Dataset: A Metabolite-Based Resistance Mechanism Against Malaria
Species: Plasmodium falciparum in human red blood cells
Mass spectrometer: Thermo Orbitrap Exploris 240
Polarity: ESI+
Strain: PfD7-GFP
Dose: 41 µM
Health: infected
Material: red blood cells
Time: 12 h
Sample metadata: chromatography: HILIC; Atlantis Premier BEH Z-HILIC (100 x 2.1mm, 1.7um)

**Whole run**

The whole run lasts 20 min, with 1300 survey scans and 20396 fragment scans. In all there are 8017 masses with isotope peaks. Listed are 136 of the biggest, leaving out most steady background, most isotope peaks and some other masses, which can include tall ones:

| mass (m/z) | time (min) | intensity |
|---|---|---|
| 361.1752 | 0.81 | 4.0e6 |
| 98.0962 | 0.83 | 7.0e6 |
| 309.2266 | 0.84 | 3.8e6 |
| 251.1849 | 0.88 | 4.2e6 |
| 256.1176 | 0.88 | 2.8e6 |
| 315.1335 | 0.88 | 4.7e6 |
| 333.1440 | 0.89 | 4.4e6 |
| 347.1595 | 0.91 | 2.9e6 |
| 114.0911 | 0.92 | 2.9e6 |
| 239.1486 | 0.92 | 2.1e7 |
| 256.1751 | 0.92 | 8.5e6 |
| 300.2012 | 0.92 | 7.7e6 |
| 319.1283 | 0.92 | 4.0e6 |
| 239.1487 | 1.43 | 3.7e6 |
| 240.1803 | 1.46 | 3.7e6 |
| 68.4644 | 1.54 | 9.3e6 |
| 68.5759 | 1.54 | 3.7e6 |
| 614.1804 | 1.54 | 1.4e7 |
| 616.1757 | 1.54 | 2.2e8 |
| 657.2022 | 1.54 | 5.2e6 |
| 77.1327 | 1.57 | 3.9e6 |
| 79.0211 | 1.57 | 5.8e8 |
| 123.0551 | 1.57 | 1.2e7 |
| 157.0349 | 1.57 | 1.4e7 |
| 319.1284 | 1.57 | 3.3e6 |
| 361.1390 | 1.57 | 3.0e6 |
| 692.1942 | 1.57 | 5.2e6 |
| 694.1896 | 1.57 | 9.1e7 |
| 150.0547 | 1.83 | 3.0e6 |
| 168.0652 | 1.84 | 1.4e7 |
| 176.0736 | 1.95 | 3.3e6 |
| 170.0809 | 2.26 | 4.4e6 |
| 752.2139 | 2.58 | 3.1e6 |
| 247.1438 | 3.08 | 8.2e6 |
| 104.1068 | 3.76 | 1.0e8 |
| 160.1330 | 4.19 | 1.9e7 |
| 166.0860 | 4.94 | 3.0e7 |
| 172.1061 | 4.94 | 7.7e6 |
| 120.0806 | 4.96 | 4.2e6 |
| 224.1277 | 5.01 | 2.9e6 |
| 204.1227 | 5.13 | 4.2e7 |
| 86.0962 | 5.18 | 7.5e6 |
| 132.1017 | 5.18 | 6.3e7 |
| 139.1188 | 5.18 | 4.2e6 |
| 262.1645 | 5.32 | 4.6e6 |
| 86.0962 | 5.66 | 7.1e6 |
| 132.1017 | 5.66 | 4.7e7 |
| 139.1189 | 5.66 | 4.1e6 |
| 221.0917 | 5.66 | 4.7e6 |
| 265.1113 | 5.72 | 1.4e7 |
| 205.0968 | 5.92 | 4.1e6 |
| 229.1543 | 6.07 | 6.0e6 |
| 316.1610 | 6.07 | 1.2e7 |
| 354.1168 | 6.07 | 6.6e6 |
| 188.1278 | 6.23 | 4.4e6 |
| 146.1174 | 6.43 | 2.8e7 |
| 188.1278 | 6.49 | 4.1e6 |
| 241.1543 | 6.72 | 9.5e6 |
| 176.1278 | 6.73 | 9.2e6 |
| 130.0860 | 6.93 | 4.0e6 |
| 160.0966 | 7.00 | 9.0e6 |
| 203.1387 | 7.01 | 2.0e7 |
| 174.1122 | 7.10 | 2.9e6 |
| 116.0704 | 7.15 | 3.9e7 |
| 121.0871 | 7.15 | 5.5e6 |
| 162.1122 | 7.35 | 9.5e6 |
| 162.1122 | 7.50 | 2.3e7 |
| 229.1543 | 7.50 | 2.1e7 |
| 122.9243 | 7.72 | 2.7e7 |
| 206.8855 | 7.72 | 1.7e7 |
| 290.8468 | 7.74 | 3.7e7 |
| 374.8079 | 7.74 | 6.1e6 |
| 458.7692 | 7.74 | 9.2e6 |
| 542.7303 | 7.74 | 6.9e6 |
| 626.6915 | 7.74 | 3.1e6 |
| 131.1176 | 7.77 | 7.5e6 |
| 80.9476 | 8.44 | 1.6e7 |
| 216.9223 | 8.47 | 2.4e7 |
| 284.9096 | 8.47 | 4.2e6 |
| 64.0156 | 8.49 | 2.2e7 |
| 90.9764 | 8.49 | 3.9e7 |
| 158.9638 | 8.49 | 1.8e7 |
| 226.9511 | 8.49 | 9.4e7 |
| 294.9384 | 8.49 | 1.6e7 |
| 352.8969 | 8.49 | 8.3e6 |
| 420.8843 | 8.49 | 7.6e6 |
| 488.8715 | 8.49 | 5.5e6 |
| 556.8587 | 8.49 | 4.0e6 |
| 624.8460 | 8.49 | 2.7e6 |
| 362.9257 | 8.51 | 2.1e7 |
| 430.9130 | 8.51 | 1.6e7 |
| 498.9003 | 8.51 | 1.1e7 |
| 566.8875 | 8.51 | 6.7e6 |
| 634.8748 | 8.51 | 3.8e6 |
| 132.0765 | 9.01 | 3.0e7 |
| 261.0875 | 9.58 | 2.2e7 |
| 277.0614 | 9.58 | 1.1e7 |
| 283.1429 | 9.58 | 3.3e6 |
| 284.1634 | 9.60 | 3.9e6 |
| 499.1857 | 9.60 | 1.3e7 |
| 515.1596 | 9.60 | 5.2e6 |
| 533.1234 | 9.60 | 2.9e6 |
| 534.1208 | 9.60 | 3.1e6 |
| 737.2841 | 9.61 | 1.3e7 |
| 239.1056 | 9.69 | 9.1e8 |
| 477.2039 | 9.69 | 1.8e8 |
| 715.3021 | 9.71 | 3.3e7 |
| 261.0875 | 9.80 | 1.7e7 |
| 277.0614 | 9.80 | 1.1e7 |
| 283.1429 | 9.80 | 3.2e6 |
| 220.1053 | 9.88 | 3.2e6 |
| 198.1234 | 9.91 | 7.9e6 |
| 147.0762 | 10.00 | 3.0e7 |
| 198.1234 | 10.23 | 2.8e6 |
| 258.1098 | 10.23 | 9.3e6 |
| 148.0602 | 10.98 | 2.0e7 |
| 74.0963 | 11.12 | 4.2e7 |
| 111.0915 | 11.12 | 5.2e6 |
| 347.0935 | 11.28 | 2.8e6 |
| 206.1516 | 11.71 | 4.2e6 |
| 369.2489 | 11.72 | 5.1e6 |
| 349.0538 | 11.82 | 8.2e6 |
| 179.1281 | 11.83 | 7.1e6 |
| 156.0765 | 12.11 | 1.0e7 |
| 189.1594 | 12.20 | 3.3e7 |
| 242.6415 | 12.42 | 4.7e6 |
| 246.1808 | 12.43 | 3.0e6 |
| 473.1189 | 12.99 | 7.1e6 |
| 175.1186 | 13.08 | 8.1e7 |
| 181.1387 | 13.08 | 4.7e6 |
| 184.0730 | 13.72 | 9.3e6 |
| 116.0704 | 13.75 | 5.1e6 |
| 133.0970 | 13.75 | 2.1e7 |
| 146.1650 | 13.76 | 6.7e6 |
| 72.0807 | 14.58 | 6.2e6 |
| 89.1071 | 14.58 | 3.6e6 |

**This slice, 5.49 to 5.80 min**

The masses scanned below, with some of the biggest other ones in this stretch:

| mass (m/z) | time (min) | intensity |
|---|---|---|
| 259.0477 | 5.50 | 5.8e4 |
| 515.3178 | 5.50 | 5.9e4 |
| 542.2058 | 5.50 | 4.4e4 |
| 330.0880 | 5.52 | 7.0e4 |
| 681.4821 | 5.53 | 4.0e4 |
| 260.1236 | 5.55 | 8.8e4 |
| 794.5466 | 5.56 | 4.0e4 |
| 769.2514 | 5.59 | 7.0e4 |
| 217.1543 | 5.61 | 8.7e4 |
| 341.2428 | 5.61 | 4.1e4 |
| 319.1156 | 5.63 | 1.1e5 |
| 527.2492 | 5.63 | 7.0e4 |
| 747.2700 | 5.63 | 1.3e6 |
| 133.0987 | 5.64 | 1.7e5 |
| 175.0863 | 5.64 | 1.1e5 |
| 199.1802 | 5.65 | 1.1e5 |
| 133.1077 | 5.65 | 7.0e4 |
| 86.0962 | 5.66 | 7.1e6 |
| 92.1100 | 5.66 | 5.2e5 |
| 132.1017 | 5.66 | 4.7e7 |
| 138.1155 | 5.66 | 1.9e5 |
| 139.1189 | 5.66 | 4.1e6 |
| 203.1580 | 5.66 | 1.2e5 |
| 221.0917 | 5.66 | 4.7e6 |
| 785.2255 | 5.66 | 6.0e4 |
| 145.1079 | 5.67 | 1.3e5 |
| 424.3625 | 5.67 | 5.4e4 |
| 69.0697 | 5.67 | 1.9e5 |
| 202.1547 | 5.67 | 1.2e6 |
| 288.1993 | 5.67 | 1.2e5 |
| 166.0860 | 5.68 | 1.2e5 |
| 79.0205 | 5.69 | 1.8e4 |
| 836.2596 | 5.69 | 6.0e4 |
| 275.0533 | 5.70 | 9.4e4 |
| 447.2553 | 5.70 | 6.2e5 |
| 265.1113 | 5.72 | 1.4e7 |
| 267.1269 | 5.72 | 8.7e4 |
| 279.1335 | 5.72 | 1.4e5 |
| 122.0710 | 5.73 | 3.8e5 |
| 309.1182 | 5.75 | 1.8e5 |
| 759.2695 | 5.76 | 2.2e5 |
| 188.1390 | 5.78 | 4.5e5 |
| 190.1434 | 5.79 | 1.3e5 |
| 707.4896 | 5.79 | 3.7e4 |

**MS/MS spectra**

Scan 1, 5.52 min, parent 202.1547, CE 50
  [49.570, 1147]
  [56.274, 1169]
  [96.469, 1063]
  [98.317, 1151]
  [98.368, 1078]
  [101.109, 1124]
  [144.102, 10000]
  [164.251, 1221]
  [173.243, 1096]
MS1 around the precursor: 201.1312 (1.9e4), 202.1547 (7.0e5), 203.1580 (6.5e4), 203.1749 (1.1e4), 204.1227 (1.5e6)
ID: The ion is C9H20N3O2+. A better scan would help confirm this. Estimated probability 0.96.
Annotated peaks: m/z 144.102 C7H14NO2+ loss of C2H6N2

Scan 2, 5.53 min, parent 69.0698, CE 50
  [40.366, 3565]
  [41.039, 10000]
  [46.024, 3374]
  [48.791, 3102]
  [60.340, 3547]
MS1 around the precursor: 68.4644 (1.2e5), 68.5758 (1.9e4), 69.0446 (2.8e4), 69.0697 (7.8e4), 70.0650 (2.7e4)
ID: Best ion formula, uncertain: C5H9+. Possibly formed in the source.

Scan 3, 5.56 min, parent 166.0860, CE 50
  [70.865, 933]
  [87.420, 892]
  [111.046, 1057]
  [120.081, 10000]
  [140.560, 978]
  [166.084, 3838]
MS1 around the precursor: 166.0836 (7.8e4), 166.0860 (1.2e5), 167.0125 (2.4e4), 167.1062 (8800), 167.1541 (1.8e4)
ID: Likely formula C9H11NO2 ([M+H]+, ion C9H12NO2+). A better scan would help confirm this. Estimated probability 0.78.
Annotated peaks: m/z 120.081 C8H10N+ loss of CH2O2
Structure candidates for C9H11NO2 [M+H]+, most likely first: Phenylalanine, NC(Cc1ccccc1)C(=O)O: 13% | not listed: 87%

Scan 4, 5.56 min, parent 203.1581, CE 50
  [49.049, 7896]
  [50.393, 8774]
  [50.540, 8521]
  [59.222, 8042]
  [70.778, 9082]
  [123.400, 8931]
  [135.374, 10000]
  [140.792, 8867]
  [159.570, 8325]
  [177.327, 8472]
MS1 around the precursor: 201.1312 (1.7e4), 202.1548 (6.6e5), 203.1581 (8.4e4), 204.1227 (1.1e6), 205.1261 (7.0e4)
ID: Best ion formula, uncertain: C9H20N3O2+. What was isolated is the M+1 isotope of that ion.

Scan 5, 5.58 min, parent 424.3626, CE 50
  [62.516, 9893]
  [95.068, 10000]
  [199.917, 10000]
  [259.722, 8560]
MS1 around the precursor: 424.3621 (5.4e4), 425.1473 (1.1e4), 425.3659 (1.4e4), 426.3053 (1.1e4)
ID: Best ion formula, uncertain: C22H50NO6+. A better scan would help confirm this. Some main peaks are unassigned, so the spectrum may be mixed.

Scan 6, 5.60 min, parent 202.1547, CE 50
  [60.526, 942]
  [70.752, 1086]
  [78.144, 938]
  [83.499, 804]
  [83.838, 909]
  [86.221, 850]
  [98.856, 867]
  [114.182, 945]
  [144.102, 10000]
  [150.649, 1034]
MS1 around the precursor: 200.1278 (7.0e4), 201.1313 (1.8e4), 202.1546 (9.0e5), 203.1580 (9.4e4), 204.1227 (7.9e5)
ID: The ion is C9H20N3O2+. A better scan would help confirm this. Estimated probability 0.95.
Annotated peaks: m/z 144.102 C7H14NO2+ loss of C2H6N2

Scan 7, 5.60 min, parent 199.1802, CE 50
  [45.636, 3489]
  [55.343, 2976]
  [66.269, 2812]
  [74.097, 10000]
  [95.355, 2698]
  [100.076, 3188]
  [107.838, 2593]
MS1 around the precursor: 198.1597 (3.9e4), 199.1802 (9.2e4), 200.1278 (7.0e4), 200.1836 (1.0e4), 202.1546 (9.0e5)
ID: Likely formula C11H22N2O ([M+H]+, ion C11H23N2O+). Some main peaks are unassigned, so the spectrum may be mixed.

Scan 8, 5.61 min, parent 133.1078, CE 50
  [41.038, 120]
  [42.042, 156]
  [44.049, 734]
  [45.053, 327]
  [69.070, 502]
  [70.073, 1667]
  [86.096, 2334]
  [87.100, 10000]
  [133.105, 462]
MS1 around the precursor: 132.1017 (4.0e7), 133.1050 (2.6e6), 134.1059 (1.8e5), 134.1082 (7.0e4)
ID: No confident formula. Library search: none.

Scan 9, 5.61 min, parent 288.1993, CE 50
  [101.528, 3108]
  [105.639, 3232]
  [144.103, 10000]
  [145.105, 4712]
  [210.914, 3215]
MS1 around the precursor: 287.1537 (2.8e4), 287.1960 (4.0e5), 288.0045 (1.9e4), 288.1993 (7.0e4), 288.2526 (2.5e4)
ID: Best ion formula, uncertain: C14H27N2O4+. What was isolated is the M+1 isotope of that ion.

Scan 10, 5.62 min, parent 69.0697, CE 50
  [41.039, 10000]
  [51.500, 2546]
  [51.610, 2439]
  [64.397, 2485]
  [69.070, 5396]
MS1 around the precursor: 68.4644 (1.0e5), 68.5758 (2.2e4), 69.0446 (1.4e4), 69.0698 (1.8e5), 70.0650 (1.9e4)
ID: The ion is C5H9+. A better scan would help confirm this. Estimated probability 0.93.
Annotated peaks: m/z 41.039 C3H5+ loss of C2H4 | m/z 69.070 C5H9+ (precursor)

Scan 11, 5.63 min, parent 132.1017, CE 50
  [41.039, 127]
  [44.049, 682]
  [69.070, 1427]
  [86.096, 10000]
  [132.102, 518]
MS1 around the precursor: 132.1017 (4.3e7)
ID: Likely Leucine, CC(C)CC(N)C(=O)O or a close isomer (C6H13NO2, [M+H]+). Estimated probability 0.82. Likely class: Carboxylic acids and derivatives.
Annotated peaks: m/z 44.049 C2H6N+ loss of C4H8O2 | m/z 69.070 C5H9+ loss of CH5NO2 | m/z 86.096 C5H12N+ loss of CH2O2 | m/z 132.102 C6H14NO2+ (precursor)

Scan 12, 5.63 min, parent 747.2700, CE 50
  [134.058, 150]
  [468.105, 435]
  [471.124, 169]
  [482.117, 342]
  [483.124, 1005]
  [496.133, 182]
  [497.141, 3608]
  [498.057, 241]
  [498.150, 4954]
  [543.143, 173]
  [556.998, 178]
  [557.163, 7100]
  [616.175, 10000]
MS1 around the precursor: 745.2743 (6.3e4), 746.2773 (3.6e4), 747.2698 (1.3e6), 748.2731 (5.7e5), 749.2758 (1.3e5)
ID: C33H38F3N8O9+ fits the precursor's mass; [M+H]+ of C33H37F3N8O9. Structure not assigned.

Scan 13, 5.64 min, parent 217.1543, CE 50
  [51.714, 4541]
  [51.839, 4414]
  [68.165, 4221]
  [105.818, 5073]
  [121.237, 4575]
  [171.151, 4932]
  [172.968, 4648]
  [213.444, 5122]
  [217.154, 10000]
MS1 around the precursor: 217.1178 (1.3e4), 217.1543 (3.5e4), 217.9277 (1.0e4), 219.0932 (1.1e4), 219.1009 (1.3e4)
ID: Best ion formula, uncertain: C10H21N2O3+. A better scan would help confirm this. Some main peaks are unassigned, so the spectrum may be mixed.

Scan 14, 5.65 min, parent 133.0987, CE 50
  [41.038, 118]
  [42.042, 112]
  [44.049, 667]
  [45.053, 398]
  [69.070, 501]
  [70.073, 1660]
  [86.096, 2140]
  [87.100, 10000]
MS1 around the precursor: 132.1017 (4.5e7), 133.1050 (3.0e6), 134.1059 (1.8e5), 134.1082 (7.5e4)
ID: No confident formula. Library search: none. The spectrum may be mixed.

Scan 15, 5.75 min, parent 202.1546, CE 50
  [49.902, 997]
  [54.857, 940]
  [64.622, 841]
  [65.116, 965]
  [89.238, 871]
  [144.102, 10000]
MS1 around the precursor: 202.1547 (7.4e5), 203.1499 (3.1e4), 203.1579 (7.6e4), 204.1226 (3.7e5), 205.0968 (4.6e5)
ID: Best ion formula, uncertain: C9H20N3O2+. Estimated probability 0.84.
Annotated peaks: m/z 144.102 C7H14NO2+ loss of C2H6N2

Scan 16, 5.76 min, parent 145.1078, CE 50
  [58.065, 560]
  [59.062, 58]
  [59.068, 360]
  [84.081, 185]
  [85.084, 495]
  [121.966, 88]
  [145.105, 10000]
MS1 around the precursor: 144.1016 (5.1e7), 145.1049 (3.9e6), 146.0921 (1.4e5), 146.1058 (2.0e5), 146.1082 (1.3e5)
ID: No confident formula. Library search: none.

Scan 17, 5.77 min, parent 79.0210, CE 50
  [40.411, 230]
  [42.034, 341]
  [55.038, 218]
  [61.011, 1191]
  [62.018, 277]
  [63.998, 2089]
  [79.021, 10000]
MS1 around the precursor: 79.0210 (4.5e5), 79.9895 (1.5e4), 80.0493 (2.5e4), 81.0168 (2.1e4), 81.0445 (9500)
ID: [M+H]+ of C2H6OS, probably Dimethyl sulfoxide, C[S+](C)[O-]. Estimated probability 0.89.
Annotated peaks: m/z 61.011 C2H5S+ loss of H2O | m/z 79.021 C2H7OS+ (precursor)
Structure candidates for C2H6OS [M+H]+, most likely first: Dimethyl sulfoxide, C[S+](C)[O-]: 89% | not listed: 11%

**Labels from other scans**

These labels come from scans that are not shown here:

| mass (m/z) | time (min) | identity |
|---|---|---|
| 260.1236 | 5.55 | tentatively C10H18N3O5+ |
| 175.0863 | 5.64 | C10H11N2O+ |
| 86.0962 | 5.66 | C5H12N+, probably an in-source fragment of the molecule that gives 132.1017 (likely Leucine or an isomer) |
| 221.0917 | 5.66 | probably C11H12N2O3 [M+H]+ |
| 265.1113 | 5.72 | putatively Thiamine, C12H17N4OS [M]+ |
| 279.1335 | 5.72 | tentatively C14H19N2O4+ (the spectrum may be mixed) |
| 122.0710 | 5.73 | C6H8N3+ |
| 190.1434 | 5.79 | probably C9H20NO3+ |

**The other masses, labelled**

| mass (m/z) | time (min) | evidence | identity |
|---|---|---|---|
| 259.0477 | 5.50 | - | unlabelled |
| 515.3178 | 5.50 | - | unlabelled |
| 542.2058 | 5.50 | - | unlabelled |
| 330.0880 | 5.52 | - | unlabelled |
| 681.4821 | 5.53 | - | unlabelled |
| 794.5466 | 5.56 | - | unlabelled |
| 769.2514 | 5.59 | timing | probably [M+Na]+ of the molecule that gives 747.2700 (C33H37F3N8O9) |
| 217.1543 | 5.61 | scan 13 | tentatively C10H21N2O3+ (the spectrum may be mixed) |
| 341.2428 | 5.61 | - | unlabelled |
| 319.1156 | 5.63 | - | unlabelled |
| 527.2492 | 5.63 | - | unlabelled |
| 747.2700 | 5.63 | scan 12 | probably C33H37F3N8O9 [M+H]+ |
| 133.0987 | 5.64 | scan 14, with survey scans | probably an isotope peak of 132.1017 |
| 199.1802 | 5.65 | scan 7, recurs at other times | probably C11H22N2O [M+H]+ (the spectrum may be mixed) (perhaps background, or a peak's tail) |
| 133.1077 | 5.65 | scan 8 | unlabelled |
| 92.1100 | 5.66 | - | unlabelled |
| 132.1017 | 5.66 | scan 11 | likely Leucine or an isomer, C6H13NO2 [M+H]+ |
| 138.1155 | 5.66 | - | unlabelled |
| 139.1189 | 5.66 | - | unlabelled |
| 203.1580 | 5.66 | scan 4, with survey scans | probably an isotope peak of 202.1547 |
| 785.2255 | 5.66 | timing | probably [M+K]+ of the molecule that gives 747.2700 (C33H37F3N8O9) |
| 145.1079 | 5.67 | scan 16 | unlabelled |
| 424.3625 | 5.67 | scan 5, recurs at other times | tentatively C22H50NO6+ (the spectrum may be mixed) (perhaps background, or a peak's tail) |
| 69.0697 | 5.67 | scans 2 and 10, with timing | C5H9+, probably an in-source fragment of the molecule that gives 132.1017 (likely Leucine or an isomer) |
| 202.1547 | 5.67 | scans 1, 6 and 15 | probably C9H20N3O2+ |
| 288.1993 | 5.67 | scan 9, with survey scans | probably an isotope peak of 287.1960 |
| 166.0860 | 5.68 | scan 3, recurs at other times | probably C9H11NO2 [M+H]+ (perhaps background, or a peak's tail) |
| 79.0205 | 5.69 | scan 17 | likely Dimethyl sulfoxide, C2H6OS [M+H]+, usually a lab contaminant |
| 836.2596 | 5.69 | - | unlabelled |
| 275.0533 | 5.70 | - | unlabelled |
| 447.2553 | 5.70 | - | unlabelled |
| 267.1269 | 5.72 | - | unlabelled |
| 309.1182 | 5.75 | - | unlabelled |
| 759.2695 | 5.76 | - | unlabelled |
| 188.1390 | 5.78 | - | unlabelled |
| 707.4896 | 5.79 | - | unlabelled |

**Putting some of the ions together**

- At 5.63 min, 3 masses probably come from one molecule, C33H37F3N8O9: 747.2700 [M+H]+, 769.2514 [M+Na]+ and 785.2255 [M+K]+.
- At 5.66 min, 3 masses probably come from one molecule, likely Leucine or an isomer (C6H13NO2): 132.1017 [M+H]+, 69.0697 fragment and 86.0962 fragment.